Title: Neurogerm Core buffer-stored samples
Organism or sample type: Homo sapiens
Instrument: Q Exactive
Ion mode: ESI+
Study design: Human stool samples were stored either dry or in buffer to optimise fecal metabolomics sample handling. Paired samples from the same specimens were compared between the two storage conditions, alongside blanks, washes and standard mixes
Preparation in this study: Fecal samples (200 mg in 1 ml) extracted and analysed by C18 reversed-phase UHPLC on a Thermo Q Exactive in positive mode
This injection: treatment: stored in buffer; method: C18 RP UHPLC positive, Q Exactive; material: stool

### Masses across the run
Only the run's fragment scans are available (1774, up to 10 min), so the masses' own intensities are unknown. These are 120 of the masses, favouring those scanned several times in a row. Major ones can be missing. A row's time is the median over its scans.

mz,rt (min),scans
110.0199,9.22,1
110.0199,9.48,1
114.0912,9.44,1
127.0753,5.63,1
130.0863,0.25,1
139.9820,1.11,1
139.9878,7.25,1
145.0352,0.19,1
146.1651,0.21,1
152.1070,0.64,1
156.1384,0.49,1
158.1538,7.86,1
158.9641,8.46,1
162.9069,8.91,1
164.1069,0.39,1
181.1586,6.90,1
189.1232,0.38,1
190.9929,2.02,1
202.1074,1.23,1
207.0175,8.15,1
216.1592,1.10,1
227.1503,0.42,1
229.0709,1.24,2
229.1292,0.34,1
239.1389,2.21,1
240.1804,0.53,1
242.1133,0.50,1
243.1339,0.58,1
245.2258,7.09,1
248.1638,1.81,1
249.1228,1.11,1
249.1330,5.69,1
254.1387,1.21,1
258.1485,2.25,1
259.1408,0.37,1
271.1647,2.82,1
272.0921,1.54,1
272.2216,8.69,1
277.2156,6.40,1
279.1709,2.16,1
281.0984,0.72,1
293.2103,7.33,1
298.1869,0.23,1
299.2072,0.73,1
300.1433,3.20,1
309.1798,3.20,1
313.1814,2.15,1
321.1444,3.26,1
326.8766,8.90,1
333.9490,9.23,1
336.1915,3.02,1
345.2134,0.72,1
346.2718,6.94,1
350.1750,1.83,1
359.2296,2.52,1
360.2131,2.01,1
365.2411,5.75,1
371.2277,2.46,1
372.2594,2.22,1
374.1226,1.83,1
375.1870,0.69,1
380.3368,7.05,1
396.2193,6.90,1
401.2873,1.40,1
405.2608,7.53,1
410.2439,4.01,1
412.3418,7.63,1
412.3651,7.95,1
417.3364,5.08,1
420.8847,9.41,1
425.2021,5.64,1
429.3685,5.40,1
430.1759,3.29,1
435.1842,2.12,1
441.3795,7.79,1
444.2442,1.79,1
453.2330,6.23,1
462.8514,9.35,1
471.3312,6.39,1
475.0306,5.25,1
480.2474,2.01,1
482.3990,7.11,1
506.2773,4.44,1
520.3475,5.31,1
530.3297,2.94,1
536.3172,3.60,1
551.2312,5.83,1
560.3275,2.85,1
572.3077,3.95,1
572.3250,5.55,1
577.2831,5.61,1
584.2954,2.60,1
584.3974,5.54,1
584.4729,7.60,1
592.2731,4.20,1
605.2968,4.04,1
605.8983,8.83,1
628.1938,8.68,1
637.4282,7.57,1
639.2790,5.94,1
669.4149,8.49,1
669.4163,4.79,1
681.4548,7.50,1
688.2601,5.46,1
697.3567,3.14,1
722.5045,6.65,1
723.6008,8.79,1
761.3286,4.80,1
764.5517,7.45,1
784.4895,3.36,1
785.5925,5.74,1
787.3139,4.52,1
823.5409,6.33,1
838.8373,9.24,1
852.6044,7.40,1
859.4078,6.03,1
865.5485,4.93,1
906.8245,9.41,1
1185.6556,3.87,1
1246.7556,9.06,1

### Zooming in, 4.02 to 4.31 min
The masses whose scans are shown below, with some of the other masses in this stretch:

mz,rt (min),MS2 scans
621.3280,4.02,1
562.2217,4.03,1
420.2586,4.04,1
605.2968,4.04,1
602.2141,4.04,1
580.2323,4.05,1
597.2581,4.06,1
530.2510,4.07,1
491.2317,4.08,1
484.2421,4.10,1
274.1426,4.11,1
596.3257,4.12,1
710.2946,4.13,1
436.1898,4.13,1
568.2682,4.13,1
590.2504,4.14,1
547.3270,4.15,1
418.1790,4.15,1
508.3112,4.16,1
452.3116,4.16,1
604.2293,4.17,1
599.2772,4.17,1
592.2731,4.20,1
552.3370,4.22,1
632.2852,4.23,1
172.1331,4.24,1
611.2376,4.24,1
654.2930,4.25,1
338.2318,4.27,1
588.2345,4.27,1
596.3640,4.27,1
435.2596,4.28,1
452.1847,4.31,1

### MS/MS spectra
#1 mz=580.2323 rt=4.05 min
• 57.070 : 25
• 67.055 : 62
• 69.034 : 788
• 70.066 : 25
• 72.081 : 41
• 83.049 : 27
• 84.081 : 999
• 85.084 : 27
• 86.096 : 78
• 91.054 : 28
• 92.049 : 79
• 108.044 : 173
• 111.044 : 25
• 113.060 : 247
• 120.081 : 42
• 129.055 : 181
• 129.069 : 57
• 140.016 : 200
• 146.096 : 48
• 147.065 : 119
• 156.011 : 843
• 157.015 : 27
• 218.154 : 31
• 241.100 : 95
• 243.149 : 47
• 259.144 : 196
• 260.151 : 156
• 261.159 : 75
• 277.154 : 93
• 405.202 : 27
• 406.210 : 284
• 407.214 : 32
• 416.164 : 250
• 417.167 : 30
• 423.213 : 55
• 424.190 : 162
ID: Ion formula probably C27H38N3O9S+.
Peak assignments:
424.190: C20H30N3O5S+
423.213: C21H31N2O7+
416.164: C21H26N3O4S+
406.210: C21H30N2O6+•
277.154: C15H21N2O3+
261.159: C15H21N2O2+
260.151: C15H20N2O2+•
259.144: C15H19N2O2+
243.149: C15H19N2O+
156.011: C6H6NO2S+
147.065: C6H11O4+
146.096: C10H12N+
140.016: C6H6NOS+
129.069: C10H9+
129.055: C6H9O3+
120.081: C8H10N+
113.060: C6H9O2+
108.044: C6H6NO+
92.049: C6H6N+
86.096: C5H12N+
84.081: C5H10N+
72.081: C4H10N+
69.034: C4H5O+
67.055: C5H7+
Candidates for C27H37N3O9S [M+H]+, with the chance of each:
CC(C)(O)CN(CC(O)C(Cc1ccccc1)NC(=O)OC1COC2OCC(O)C12)S(=O)(=O)c1ccc(N)cc1 (in silico) (0.15)
something else (0.85)

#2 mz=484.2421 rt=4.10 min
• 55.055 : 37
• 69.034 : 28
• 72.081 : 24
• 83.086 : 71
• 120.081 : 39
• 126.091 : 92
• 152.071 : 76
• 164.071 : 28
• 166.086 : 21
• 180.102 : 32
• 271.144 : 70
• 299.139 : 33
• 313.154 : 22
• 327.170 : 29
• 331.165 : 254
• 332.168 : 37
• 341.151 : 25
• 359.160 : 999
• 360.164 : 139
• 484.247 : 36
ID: Composition C26H34N3O6+; not identified further.
Peak assignments:
484.247: C26H34N3O6+ (precursor)
359.160: C19H23N2O5+
331.165: C18H23N2O4+
271.144: C16H19N2O2+
152.071: C8H10NO2+
126.091: C7H12NO+
83.086: C6H11+

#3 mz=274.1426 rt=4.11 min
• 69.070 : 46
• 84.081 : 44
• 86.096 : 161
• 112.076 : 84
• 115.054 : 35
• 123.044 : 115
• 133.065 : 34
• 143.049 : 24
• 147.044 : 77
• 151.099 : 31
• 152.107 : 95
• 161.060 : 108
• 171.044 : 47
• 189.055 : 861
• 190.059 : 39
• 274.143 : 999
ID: [M+H]+ of C16H19NO3; best candidate, uncertain: O=C(C=CC=Cc1ccc(O)c(O)c1)N1CCCCC1.
Peak assignments:
274.143: C16H20NO3+ (precursor)
189.055: C11H9O3+ (C5H11N lost)
171.044: C11H7O2+
161.060: C10H9O2+
152.107: C9H14NO+
147.044: C9H7O2+
123.044: C7H7O2+
115.054: C9H7+
112.076: C6H10NO+
86.096: C5H12N+
84.081: C5H10N+
69.070: C5H9+
Candidates for C16H19NO3 [M+H]+, with the chance of each:
O=C(C=CC=Cc1ccc(O)c(O)c1)N1CCCCC1 (0.66)
something else (0.34)

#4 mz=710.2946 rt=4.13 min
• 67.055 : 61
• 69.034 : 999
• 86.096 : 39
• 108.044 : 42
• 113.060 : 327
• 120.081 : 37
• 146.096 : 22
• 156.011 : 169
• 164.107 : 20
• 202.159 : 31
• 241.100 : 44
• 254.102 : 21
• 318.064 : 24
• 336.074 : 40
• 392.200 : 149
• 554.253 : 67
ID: Ion formula probably C41H44NO10+.
Peak assignments:
554.253: C34H36NO6+
392.200: C28H26NO+
241.100: C19H13+
113.060: C6H9O2+
108.044: C6H6NO+
69.034: C4H5O+
67.055: C5H7+

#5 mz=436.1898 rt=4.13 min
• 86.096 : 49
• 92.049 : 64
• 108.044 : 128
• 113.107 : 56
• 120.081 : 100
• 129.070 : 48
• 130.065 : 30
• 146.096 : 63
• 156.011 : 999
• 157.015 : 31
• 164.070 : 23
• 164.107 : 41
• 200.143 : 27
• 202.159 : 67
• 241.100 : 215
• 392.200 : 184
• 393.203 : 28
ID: Tentatively CC(C)CN(CC(O)C(Cc1ccccc1)NC(=O)O)S(=O)(=O)c1ccc(N)cc1 or a related isomer (C21H29N3O5S, [M+H]+).
Peak assignments:
392.200: C20H30N3O3S+ (CO2 lost)
202.159: C14H20N+
164.107: C10H14NO+
156.011: C6H6NO2S+
146.096: C10H12N+
129.070: C10H9+
120.081: C8H10N+
113.107: C6H13N2+
108.044: C6H6NO+
92.049: C6H6N+
86.096: C5H12N+
Candidates for C21H29N3O5S [M+H]+, with the chance of each:
CC(C)CN(CC(O)C(Cc1ccccc1)NC(=O)O)S(=O)(=O)c1ccc(N)cc1 (0.43)
something else (0.57)

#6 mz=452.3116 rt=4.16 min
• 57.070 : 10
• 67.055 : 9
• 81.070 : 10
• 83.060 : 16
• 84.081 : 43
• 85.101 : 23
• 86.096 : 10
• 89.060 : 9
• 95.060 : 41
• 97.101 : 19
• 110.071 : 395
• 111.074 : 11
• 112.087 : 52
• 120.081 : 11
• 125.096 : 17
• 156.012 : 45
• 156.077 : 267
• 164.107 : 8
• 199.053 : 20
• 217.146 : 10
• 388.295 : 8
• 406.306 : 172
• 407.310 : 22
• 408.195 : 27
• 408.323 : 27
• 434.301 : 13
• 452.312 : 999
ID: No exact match. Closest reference: FA 18:2 amide of histidine ([M+H]+ 418.3064), shifted by +34.0055 (+H2O2). That gives C24H41N3O5 ([M+H]+). The scaffold is a hypothesis.
Peak assignments:
452.312: C24H42N3O5+ (precursor)
434.301: C24H40N3O4+ (H2O lost)
406.306: C23H40N3O3+ (CH2O2 lost)
156.077: C6H10N3O2+
112.087: C5H10N3+
110.071: C5H8N3+
95.060: C5H7N2+
83.060: C4H7N2+
81.070: C6H9+

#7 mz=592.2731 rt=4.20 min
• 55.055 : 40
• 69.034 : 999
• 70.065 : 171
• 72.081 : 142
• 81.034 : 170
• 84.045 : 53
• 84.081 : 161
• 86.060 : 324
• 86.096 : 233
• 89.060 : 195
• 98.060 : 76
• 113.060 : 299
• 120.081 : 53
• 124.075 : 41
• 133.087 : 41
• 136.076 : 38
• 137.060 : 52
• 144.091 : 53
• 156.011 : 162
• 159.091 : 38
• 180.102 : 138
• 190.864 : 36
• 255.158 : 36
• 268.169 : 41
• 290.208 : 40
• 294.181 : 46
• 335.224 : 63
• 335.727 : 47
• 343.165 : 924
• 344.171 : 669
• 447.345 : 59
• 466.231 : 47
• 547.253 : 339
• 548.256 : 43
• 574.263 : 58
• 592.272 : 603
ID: Precursor loses CH3NO to 547.253. Low-mass fragments fit 137.060 C8H9O2+, 120.081 C8H10N+, 113.060 C6H9O2+, 98.060 C5H8NO+, 89.060 C4H9O2+, 86.096 C5H12N+, 86.060 C4H8NO+, 84.081 C5H10N+, 84.045 C4H6NO+, 81.034 C5H5O+, 72.081 C4H10N+, 70.065 C4H8N+, 69.034 C4H5O+.

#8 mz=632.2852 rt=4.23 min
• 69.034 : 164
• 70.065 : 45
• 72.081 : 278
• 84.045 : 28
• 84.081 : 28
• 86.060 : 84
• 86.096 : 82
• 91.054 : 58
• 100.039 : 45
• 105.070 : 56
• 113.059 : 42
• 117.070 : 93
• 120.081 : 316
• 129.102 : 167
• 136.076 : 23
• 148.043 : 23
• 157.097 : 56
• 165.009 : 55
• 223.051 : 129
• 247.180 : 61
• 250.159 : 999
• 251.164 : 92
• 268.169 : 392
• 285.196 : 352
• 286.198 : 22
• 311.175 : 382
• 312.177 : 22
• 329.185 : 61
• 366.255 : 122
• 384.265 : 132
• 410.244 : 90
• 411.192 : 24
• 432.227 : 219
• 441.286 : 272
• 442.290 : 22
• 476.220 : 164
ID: Low-mass fragments fit 157.097 C7H13N2O2+, 129.102 C6H13N2O+, 120.081 C8H10N+, 117.070 C9H9+, 105.070 C8H9+, 91.054 C7H7+, 86.096 C5H12N+, 86.060 C4H8NO+, 72.081 C4H10N+, 69.034 C4H5O+.

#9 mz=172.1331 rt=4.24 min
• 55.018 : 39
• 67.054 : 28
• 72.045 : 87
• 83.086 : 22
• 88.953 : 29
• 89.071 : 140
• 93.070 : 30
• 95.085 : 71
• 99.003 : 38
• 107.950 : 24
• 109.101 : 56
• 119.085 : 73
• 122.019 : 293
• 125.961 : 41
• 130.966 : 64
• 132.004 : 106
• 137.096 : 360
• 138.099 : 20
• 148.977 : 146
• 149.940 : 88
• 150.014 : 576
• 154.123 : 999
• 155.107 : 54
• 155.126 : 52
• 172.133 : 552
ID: [M+H]+ of C9H17NO2; probably gabapentin, NCC1(CC(=O)O)CCCCC1 or a near isomer.
Peak assignments:
172.133: C9H18NO2+ (precursor)
155.107: C9H15O2+ (NH3 lost)
154.123: C9H16NO+ (H2O lost)
137.096: C9H13O+ (H2O + NH3 lost)
119.085: C9H11+ (2 H2O + NH3 lost)
109.101: C8H13+ (CH5NO2 lost)
95.085: C7H11+ (C2H7NO2 lost)
72.045: C3H6NO+
Candidates for C9H17NO2 [M+H]+, with the chance of each:
gabapentin, NCC1(CC(=O)O)CCCCC1 (0.46)
something else (0.54)

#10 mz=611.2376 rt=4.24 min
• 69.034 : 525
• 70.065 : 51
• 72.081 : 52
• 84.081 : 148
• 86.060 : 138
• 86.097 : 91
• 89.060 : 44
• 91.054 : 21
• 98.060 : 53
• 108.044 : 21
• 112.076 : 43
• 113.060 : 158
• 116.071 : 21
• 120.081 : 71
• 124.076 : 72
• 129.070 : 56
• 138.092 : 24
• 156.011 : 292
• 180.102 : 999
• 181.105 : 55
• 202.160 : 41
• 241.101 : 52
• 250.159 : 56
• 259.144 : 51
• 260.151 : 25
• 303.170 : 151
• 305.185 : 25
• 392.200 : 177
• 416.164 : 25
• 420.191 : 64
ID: Low-mass fragments fit 129.070 C10H9+, 124.076 C7H10NO+, 120.081 C8H10N+, 113.060 C6H9O2+, 98.060 C5H8NO+, 86.097 C5H12N+, 86.060 C4H8NO+, 84.081 C5H10N+, 72.081 C4H10N+, 70.065 C4H8N+, 69.034 C4H5O+.

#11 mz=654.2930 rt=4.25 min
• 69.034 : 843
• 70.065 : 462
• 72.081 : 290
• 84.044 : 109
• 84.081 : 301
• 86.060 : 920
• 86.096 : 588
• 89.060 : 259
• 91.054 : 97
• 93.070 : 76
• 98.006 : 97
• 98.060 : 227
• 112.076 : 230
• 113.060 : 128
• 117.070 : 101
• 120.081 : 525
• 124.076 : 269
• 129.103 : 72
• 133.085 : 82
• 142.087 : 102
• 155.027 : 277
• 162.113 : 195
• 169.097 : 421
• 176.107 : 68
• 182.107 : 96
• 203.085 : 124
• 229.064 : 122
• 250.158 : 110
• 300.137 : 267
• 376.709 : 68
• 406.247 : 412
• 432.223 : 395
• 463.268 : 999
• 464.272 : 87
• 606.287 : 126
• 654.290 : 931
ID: Low-mass fragments fit 169.097 C8H13N2O2+, 162.113 C7H16NO3+, 142.087 C7H12NO2+, 129.103 C6H13N2O+, 124.076 C7H10NO+, 120.081 C8H10N+, 117.070 C9H9+, 113.060 C6H9O2+, 112.076 C6H10NO+, 98.060 C5H8NO+, 93.070 C7H9+, 91.054 C7H7+, 89.060 C4H9O2+, 86.096 C5H12N+, 86.060 C4H8NO+, 84.081 C5H10N+, 84.044 C4H6NO+, 72.081 C4H10N+, 70.065 C4H8N+, 69.034 C4H5O+.

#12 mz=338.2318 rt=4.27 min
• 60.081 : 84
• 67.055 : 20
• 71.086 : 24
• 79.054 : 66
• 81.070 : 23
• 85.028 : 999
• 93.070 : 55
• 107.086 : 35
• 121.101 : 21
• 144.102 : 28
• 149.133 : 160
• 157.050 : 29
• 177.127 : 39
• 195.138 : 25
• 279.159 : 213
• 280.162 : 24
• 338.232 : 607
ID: Level 3: CAR 12:3 | C19H31NO4 | [M+H]+.
Peak assignments:
338.232: C19H32NO4+ (precursor)
279.159: C16H23O4+ (C3H9N lost)
149.133: C11H17+
93.070: C7H9+
85.028: C4H5O2+
79.054: C6H7+
60.081: C3H10N+

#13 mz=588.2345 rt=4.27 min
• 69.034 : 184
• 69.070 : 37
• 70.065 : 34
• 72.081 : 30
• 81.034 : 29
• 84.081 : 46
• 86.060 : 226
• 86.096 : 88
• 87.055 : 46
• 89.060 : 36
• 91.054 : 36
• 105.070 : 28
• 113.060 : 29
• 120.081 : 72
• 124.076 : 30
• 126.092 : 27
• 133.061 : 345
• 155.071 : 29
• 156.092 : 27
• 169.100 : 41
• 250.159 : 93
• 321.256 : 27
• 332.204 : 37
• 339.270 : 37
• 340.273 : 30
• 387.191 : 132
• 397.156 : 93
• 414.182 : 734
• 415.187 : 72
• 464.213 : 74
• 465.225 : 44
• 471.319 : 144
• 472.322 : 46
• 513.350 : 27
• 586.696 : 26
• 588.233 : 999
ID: Ion formula probably C27H39N3NaO8S+.
Peak assignments:
588.233: C27H39N3NaO8S+ (precursor)
464.213: C21H33N2NaO8+•
133.061: C4H9N2O3+
124.076: C7H10NO+
120.081: C8H10N+
91.054: C7H7+
87.055: C3H7N2O+
86.096: C5H12N+
86.060: C4H8NO+
84.081: C5H10N+
81.034: C5H5O+
72.081: C4H10N+
70.065: C4H8N+
69.070: C5H9+
69.034: C4H5O+

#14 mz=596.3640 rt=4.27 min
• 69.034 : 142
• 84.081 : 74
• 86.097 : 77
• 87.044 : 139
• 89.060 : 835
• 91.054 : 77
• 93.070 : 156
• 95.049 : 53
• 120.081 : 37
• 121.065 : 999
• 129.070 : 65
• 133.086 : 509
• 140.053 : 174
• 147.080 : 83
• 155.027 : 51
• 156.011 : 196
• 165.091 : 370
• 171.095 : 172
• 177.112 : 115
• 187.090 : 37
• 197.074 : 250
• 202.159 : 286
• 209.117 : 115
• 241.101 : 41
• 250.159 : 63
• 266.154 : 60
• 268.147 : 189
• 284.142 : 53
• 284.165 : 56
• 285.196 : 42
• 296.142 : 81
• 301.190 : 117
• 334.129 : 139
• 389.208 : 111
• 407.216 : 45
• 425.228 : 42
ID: Composition C28H54NO12+; not identified further.
Peak assignments:
284.165: C18H22NO2+
268.147: C18H20O2+•
266.154: C18H20NO+
250.159: C18H20N+
241.101: C19H13+
209.117: C12H17O3+
202.159: C14H20N+
177.112: C8H17O4+
165.091: C10H13O2+
147.080: C10H11O+
133.086: C6H13O3+
129.070: C10H9+
121.065: C8H9O+
95.049: C6H7O+
93.070: C7H9+
91.054: C7H7+
89.060: C4H9O2+
87.044: C4H7O2+
69.034: C4H5O+

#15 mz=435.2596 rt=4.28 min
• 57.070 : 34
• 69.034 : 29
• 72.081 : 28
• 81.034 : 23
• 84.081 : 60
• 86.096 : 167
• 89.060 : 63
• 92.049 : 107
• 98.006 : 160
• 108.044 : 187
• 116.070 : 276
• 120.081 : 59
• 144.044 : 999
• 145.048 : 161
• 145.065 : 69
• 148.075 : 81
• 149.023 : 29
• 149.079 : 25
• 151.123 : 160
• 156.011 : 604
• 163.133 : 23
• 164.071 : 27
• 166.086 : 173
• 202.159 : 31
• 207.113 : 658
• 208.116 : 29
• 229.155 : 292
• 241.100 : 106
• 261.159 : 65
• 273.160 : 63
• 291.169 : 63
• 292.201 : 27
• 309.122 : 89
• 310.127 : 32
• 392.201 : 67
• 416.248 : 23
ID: Ion formula probably C22H35N4O5+. The call may need more than this one scan.
Peak assignments:
273.160: C16H21N2O2+
261.159: C15H21N2O2+
229.155: C11H21N2O3+
207.113: C11H15N2O2+
166.086: C9H12NO2+
151.123: C9H15N2+
148.075: C9H10NO+
145.065: C10H9O+
144.044: C9H6NO+
120.081: C8H10N+
116.070: C5H10NO2+
108.044: C6H6NO+
92.049: C6H6N+
86.096: C5H12N+
84.081: C5H10N+

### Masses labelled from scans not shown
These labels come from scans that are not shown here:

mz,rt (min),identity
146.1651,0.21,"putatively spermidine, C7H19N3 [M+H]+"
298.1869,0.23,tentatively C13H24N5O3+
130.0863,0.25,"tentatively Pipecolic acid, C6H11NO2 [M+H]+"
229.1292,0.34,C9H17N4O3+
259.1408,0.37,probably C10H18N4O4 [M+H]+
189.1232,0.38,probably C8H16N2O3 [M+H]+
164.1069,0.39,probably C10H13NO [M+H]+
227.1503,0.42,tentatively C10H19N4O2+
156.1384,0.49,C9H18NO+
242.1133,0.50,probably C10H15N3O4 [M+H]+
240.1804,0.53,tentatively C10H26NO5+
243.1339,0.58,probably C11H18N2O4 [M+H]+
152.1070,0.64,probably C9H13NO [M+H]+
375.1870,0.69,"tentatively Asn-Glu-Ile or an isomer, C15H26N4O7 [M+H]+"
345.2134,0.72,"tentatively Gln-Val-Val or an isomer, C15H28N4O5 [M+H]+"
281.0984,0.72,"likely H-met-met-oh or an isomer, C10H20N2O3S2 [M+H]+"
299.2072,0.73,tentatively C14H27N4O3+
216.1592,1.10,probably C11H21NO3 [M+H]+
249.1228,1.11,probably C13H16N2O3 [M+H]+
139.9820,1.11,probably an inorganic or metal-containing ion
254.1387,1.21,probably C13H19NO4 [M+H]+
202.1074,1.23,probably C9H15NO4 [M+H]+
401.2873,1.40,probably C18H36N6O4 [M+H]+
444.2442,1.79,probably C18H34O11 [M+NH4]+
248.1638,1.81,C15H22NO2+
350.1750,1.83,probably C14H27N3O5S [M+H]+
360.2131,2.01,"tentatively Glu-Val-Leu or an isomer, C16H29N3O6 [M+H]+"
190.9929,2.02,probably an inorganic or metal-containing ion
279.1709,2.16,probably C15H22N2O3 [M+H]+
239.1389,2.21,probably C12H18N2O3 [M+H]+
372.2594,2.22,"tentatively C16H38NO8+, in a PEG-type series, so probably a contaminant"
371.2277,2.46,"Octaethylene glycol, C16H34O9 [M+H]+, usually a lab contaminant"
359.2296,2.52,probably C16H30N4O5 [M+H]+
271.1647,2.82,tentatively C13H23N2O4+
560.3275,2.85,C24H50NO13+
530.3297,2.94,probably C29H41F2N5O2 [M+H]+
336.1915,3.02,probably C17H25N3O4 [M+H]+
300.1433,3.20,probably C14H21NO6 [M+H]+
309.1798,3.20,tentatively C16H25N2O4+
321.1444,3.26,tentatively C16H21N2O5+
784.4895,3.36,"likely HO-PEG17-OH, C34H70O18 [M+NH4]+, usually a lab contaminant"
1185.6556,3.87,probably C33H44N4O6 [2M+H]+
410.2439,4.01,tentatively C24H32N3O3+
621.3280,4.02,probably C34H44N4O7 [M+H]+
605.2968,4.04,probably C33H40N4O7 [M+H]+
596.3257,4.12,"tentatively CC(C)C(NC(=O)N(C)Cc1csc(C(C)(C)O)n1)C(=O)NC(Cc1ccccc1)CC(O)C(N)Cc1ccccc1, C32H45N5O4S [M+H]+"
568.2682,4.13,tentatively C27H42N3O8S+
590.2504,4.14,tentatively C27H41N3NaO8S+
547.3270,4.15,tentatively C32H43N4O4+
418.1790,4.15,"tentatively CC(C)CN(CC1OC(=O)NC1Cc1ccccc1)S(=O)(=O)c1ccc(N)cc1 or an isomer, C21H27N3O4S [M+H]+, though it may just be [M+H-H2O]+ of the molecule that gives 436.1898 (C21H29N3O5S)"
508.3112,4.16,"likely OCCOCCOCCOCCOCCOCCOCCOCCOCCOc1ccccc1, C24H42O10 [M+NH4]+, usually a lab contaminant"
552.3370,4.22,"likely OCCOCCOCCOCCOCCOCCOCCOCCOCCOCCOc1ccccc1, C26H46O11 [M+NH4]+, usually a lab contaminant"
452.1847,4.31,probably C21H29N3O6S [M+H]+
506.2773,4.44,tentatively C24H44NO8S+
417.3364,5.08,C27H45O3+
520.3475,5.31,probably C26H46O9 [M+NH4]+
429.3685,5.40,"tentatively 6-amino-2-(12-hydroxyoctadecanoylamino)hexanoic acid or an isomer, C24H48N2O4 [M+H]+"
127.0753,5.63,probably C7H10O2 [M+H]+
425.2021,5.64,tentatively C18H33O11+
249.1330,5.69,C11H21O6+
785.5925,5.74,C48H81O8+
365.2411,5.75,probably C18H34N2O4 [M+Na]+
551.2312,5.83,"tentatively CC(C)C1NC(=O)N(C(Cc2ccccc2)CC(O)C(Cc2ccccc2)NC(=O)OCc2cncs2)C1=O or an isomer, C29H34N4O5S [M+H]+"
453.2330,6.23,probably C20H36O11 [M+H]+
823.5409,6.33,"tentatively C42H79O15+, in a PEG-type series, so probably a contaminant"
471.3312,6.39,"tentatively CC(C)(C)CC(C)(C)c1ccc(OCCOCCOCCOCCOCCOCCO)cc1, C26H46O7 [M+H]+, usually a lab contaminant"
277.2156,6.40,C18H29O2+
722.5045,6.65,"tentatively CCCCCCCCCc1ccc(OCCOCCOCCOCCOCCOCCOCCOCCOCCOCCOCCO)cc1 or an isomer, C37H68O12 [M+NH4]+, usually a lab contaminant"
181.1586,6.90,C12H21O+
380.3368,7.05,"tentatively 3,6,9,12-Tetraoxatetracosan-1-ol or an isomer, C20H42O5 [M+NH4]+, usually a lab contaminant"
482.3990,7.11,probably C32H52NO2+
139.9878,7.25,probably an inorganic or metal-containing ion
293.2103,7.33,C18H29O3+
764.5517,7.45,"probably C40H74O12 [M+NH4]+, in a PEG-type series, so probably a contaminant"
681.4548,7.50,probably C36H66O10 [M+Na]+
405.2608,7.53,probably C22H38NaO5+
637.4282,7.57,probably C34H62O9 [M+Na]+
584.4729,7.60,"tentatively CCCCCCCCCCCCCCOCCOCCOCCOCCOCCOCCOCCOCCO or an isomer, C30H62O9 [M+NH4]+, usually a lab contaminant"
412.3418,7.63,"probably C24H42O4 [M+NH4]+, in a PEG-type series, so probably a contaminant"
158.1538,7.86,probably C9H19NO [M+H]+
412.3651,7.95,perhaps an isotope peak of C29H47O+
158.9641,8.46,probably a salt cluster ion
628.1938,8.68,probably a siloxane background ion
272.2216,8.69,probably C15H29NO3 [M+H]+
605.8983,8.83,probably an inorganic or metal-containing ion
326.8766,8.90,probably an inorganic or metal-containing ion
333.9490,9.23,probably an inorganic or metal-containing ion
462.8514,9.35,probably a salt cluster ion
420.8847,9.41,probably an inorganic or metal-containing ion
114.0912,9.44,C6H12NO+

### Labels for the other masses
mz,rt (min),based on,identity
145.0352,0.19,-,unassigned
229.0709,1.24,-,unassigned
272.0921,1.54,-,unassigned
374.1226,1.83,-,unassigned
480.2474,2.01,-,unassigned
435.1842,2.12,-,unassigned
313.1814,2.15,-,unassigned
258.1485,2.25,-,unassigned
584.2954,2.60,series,"likely an ethoxylated polymer, in a series with steps of C2H4O"
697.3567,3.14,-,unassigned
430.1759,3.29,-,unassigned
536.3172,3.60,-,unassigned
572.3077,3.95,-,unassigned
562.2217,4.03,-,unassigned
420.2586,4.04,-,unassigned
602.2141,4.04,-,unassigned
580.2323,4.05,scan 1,tentatively C27H38N3O9S+
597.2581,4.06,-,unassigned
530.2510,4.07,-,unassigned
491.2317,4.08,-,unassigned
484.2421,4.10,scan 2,C26H34N3O6+
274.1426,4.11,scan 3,"tentatively O=C(C=CC=Cc1ccc(O)c(O)c1)N1CCCCC1, C16H19NO3 [M+H]+"
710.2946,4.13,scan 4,tentatively C41H44NO10+
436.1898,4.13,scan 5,"tentatively CC(C)CN(CC(O)C(Cc1ccccc1)NC(=O)O)S(=O)(=O)c1ccc(N)cc1 or an isomer, C21H29N3O5S [M+H]+"
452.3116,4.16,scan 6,probably C24H41N3O5 [M+H]+
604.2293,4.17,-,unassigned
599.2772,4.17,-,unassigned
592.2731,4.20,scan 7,unassigned
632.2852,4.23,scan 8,unassigned
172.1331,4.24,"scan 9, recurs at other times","likely gabapentin or an isomer, C9H17NO2 [M+H]+ (perhaps background, or a peak's tail)"
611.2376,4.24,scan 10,unassigned
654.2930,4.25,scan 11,unassigned
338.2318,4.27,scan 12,"CAR 12:3, C19H31NO4 [M+H]+"
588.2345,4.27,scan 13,tentatively C27H39N3NaO8S+
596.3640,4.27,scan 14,C28H54NO12+
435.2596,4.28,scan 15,tentatively C22H35N4O5+
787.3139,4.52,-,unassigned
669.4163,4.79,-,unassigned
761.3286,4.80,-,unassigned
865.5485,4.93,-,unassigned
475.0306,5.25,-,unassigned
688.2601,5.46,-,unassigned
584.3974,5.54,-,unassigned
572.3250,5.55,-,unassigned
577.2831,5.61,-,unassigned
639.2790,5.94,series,"likely an ethoxylated polymer, in a series with steps of C2H4O"
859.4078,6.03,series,"likely an ethoxylated polymer, in a series with steps of C2H4O"
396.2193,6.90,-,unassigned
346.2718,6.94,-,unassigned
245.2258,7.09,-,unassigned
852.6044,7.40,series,"likely an ethoxylated polymer, in a series with steps of C2H4O"
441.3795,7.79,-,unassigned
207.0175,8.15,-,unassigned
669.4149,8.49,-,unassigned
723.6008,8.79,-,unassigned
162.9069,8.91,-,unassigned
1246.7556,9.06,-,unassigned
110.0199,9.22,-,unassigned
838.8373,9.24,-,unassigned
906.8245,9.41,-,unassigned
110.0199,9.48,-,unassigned